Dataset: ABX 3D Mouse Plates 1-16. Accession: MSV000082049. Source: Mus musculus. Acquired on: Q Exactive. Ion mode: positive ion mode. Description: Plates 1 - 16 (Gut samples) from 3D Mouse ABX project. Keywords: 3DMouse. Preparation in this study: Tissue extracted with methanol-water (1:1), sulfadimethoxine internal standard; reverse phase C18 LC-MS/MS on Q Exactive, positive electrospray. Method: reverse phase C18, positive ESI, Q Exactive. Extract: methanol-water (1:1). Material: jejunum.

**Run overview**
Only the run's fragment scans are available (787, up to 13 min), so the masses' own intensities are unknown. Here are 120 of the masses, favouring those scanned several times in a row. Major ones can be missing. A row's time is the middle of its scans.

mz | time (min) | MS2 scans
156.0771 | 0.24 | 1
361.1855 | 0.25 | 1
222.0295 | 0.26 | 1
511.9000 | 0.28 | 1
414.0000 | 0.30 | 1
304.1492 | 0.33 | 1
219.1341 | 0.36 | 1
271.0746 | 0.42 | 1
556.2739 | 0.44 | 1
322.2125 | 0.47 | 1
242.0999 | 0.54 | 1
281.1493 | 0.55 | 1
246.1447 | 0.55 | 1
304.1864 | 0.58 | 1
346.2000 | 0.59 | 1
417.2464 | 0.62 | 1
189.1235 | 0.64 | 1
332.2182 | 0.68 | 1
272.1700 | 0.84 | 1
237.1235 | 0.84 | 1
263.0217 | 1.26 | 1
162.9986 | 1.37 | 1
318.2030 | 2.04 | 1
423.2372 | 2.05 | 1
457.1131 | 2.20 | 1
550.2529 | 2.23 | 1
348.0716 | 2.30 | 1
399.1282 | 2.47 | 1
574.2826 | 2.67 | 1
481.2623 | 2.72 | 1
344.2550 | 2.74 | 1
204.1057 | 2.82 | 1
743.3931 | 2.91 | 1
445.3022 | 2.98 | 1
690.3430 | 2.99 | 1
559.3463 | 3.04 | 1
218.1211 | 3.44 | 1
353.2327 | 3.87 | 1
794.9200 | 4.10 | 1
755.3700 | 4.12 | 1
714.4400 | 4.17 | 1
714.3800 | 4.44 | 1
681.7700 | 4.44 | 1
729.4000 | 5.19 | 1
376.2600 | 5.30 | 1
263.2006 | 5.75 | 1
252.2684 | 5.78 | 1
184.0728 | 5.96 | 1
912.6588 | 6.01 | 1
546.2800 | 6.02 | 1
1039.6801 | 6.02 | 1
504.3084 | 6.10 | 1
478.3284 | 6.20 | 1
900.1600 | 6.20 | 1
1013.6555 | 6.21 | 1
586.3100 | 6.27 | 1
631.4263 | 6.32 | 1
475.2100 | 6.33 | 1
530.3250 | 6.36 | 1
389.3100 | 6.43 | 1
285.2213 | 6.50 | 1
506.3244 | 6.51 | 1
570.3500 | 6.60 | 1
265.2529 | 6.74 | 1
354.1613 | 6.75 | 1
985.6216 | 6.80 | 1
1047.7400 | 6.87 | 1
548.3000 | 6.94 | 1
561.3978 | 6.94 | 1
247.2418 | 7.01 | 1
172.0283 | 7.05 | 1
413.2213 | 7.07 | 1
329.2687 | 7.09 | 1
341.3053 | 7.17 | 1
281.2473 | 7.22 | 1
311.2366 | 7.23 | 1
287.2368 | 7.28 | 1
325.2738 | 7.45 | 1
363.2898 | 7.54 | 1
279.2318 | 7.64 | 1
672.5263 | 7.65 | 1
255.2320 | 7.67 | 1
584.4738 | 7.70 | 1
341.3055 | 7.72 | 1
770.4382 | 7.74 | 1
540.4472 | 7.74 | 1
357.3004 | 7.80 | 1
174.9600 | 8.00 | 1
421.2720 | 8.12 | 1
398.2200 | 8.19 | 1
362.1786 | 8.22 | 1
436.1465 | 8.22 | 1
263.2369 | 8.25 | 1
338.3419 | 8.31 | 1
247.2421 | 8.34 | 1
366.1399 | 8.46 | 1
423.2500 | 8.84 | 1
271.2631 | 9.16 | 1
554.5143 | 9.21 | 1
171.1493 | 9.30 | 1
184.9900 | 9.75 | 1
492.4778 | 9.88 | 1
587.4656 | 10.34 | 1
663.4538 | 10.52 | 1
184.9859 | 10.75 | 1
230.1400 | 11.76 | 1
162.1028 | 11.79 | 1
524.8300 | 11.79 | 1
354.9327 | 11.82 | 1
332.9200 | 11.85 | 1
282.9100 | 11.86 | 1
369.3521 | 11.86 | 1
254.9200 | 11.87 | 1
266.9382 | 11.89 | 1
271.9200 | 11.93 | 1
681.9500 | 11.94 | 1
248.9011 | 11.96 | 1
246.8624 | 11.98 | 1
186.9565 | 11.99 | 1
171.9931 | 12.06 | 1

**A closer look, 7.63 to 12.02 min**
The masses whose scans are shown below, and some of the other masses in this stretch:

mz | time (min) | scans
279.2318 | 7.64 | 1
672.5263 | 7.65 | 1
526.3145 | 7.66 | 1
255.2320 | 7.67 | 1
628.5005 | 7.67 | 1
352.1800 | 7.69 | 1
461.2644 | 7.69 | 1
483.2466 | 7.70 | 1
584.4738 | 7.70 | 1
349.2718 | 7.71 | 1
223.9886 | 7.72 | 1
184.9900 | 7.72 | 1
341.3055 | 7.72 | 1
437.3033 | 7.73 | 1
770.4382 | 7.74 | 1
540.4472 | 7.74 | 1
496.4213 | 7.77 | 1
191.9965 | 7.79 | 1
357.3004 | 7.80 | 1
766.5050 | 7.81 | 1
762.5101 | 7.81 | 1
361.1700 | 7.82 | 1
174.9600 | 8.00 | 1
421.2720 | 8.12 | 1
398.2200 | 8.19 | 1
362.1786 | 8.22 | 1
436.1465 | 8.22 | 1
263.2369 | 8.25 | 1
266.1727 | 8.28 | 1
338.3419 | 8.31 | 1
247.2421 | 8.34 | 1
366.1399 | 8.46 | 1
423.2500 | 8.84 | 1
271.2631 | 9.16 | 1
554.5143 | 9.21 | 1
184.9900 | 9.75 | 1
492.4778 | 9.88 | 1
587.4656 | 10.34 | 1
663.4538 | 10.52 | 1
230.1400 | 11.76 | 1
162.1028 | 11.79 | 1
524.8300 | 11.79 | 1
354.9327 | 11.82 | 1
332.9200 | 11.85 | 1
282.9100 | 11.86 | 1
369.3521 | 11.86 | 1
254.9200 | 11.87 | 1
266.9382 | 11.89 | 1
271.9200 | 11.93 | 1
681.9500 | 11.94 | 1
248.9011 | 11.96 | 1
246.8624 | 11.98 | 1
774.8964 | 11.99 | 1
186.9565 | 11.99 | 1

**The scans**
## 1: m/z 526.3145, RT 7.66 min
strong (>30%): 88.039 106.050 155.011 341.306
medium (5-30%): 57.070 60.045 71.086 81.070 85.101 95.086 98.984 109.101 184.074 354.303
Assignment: A weak lead: LPS 18:0, C24H48NO9P, [M+H]+. Confidence 0.69.
Annotated peaks: m/z 57.070 C4H9+ | m/z 60.045 C2H6NO+ | m/z 71.086 C5H11+ | m/z 81.070 C6H9+ | m/z 85.101 C6H13+ | m/z 88.039 C3H6NO2+ | m/z 95.086 C7H11+ | m/z 98.984 H4O4P+ | m/z 106.050 C3H8NO3+ | m/z 109.101 C8H13+ | m/z 155.011 C3H8O5P+ | m/z 184.074 C5H15NO4P+ | m/z 341.306 C21H41O3+ | m/z 354.303 C21H40NO3+

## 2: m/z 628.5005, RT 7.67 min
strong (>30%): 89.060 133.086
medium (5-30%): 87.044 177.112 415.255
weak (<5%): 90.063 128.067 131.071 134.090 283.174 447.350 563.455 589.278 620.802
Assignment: [M+NH4]+ of C32H66O10; a weak lead is CCCCCCCCCCCCCCOCCOCCOCCOCCOCCOCCOCCOCCOCCO or something close to it. Confidence 0.66. Likely class: Organooxygen compounds.
Annotated peaks: m/z 87.044 C4H7O2+ | m/z 89.060 C4H9O2+ | m/z 133.086 C6H13O3+ | m/z 177.112 C8H17O4+ | m/z 415.255 C18H39O10+

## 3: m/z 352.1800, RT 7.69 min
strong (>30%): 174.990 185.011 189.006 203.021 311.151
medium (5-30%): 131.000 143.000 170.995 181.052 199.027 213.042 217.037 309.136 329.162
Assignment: Reads as metal adduct ion. Confidence 0.76.

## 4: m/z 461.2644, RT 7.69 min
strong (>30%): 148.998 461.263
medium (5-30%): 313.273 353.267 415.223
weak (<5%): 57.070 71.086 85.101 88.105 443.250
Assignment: [M+Na]+ of C21H43O7P; a weak lead is CCCCCCCCCCCCCCCC(=O)OCC(O)COP(=O)(O)OCC or something close to it. Confidence 0.54. Likely class: Glycerophospholipids.
Annotated peaks: m/z 57.070 C4H9+ | m/z 71.086 C5H11+ | m/z 85.101 C6H13+ | m/z 148.998 C2H7NaO4P+ | m/z 313.273 C19H37O3+ | m/z 415.223 C19H37NaO6P+ loss of C2H6O | m/z 461.263 C21H43NaO7P+ precursor

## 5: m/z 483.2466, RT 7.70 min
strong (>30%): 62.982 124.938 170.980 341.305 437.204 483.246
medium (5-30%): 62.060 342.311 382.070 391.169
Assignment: Comes out with scan 4, and together they fit one molecule, C21H43O7P, as [M+Na]+ there and [M+2Na-H]+ here. From this scan alone: Mass differences fit C2H6O to 437.204. By mass alone: 62.060 C2H8NO+.

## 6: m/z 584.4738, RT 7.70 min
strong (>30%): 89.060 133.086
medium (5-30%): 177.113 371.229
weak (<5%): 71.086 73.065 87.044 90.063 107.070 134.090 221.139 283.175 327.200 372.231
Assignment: [M+NH4]+ of C30H62O9; a weak lead is CCCCCCCCCCCCCCOCCOCCOCCOCCOCCOCCOCCOCCO or something close to it. Confidence 0.60. Likely class: Organooxygen compounds.
Annotated peaks: m/z 89.060 C4H9O2+ | m/z 133.086 C6H13O3+ | m/z 177.113 C8H17O4+ | m/z 371.229 C16H35O9+

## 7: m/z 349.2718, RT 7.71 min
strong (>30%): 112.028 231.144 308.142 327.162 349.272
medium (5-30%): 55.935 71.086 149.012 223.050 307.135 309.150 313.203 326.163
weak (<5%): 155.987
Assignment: By mass alone: 71.086 C5H11+.

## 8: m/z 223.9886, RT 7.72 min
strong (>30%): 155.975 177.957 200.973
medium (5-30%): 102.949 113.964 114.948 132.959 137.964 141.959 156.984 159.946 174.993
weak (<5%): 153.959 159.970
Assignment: Reads as inorganic or metal-containing ion. Confidence 0.80.

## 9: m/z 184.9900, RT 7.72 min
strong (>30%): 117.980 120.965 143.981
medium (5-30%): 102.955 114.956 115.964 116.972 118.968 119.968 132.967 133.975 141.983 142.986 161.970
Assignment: Reads as inorganic or metal-containing ion. Confidence 0.80.

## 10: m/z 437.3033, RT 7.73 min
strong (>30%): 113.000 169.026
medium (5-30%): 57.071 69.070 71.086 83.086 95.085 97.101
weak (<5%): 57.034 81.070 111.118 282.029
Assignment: Ion C22H46O6P+, likely [M+H]+ of C22H45O6P; structure open. Confidence 0.75.
Annotated peaks: m/z 57.034 C3H5O+ | m/z 57.071 C4H9+ | m/z 69.070 C5H9+ | m/z 71.086 C5H11+ | m/z 81.070 C6H9+ | m/z 83.086 C6H11+ | m/z 95.085 C7H11+ | m/z 97.101 C7H13+ | m/z 113.000 CH6O4P+ | m/z 169.026 C4H10O5P+
Structure candidates for C22H45O6P [M+H]+, most likely first: CCCCCCCCC=CCCCCCCCCOCC(O)COP(=O)(O)OC (in silico), p=14% | CCCCCCCCCCCCCCCCCC1OCC(COP(=O)(O)OC)O1 (in silico), p=3% | none of these, p=83%

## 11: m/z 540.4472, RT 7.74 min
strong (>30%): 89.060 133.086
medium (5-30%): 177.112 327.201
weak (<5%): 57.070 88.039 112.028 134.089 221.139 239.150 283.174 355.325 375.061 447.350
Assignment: [M+NH4]+ of C28H58O8; a weak lead is CCCCCCCCCCCCCCOCCOCCOCCOCCOCCOCCOCCO or something close to it. Confidence 0.60. Likely class: Organooxygen compounds.
Annotated peaks: m/z 327.201 C14H31O8+

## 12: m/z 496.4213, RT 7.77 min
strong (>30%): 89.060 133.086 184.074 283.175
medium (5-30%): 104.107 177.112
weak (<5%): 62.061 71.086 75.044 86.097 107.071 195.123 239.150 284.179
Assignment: By mass alone: 133.086 C6H13O3+, 104.107 C5H14NO+, 89.060 C4H9O2+.

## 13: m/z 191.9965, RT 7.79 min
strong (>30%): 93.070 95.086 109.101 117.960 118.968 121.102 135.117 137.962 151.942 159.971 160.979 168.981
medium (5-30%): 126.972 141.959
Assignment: Reads as inorganic or metal-containing ion. Confidence 0.80.

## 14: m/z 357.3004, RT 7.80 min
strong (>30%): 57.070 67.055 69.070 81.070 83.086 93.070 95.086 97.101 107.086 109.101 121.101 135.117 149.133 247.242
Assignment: A weak lead: MG 18:1, C21H40O4, [M+H]+. Confidence 0.51.
Annotated peaks: m/z 57.070 C4H9+ | m/z 67.055 C5H7+ | m/z 69.070 C5H9+ | m/z 81.070 C6H9+ | m/z 83.086 C6H11+ | m/z 93.070 C7H9+ | m/z 95.086 C7H11+ | m/z 97.101 C7H13+ | m/z 107.086 C8H11+ | m/z 109.101 C8H13+ | m/z 121.101 C9H13+ | m/z 135.117 C10H15+ | m/z 149.133 C11H17+ | m/z 247.242 C18H31+

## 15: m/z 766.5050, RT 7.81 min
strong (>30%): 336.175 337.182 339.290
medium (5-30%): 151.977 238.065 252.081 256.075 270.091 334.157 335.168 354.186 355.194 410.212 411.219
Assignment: Unassigned.

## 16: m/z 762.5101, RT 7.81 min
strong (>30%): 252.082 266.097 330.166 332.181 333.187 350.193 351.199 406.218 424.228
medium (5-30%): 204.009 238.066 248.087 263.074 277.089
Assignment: No annotation.

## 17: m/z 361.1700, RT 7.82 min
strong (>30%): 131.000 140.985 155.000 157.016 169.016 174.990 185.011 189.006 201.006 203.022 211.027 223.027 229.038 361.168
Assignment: Reads as nickel adduct ion (NiC17H35O2S+). Confidence 0.69.

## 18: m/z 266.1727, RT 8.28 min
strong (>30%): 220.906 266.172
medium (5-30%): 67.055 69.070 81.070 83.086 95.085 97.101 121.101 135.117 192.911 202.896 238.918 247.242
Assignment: Reads as inorganic or metal-containing ion. This scan alone may not settle the call. Confidence 0.78.

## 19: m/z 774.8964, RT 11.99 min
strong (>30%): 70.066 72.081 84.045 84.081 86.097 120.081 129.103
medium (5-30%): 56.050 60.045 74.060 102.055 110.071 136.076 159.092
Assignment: By mass alone: 159.092 C10H11N2+, 136.076 C8H10NO+, 129.103 C6H13N2O+, 120.081 C8H10N+, 110.071 C5H8N3+, 102.055 C4H8NO2+, 86.097 C5H12N+, 84.081 C5H10N+, 84.045 C4H6NO+, 74.060 C3H8NO+, 72.081 C4H10N+, 70.066 C4H8N+, 60.045 C2H6NO+, 56.050 C3H6N+.

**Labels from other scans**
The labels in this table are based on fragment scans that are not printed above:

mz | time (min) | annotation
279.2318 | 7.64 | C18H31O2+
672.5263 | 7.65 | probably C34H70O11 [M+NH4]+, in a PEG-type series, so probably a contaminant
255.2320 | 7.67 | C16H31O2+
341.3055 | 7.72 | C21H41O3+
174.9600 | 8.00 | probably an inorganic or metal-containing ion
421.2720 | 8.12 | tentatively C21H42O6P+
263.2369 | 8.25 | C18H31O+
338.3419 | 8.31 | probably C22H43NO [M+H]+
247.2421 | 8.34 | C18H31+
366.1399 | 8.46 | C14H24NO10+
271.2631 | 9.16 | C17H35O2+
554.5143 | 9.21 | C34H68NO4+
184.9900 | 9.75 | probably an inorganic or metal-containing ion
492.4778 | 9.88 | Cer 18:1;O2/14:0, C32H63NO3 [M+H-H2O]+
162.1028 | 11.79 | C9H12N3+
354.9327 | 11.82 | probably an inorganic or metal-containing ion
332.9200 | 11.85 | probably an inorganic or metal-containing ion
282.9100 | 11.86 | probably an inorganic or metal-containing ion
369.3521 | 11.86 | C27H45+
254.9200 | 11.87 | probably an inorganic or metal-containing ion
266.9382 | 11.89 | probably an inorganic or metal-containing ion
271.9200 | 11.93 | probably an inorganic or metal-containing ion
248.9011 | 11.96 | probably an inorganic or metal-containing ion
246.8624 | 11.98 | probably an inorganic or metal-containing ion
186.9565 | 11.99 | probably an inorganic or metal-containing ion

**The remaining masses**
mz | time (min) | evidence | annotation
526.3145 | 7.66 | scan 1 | tentatively LPS 18:0, C24H48NO9P [M+H]+
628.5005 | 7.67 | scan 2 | tentatively CCCCCCCCCCCCCCOCCOCCOCCOCCOCCOCCOCCOCCOCCO or an isomer, C32H66O10 [M+NH4]+, usually a lab contaminant
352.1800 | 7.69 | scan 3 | probably a metal adduct ion
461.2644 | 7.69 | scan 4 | tentatively CCCCCCCCCCCCCCCC(=O)OCC(O)COP(=O)(O)OCC or an isomer, C21H43O7P [M+Na]+
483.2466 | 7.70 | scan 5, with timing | probably [M+2Na-H]+ of the molecule that gives 461.2644 (tentatively CCCCCCCCCCCCCCCC(=O)OCC(O)COP(=O)(O)OCC or an isomer)
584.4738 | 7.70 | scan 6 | tentatively CCCCCCCCCCCCCCOCCOCCOCCOCCOCCOCCOCCOCCO or an isomer, C30H62O9 [M+NH4]+, usually a lab contaminant
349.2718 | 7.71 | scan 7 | unassigned
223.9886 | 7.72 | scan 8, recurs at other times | probably an inorganic or metal-containing ion (perhaps background, or a peak's tail)
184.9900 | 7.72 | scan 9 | probably an inorganic or metal-containing ion
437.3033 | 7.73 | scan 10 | probably C22H45O6P [M+H]+
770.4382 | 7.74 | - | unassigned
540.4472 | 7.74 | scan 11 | tentatively CCCCCCCCCCCCCCOCCOCCOCCOCCOCCOCCOCCO or an isomer, C28H58O8 [M+NH4]+, usually a lab contaminant
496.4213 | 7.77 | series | likely a PEG-type polymer or detergent, in a series 44.026 Da apart in neutral mass
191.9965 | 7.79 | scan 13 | probably an inorganic or metal-containing ion
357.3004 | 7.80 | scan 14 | tentatively MG 18:1, C21H40O4 [M+H]+
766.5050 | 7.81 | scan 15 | unassigned
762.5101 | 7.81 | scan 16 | unassigned
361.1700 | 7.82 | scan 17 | probably a nickel adduct ion
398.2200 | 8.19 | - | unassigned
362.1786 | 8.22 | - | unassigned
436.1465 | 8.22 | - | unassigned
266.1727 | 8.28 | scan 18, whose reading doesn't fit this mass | unassigned
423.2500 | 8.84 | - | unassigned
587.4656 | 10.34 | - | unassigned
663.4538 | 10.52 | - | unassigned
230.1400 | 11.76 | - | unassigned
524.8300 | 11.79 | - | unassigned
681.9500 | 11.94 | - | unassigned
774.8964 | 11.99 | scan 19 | unassigned

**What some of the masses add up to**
- At 7.69 min, 2 masses probably come from one molecule, tentatively CCCCCCCCCCCCCCCC(=O)OCC(O)COP(=O)(O)OCC or an isomer (C21H43O7P): 461.2644 [M+Na]+ and 483.2466 [M+2Na-H]+.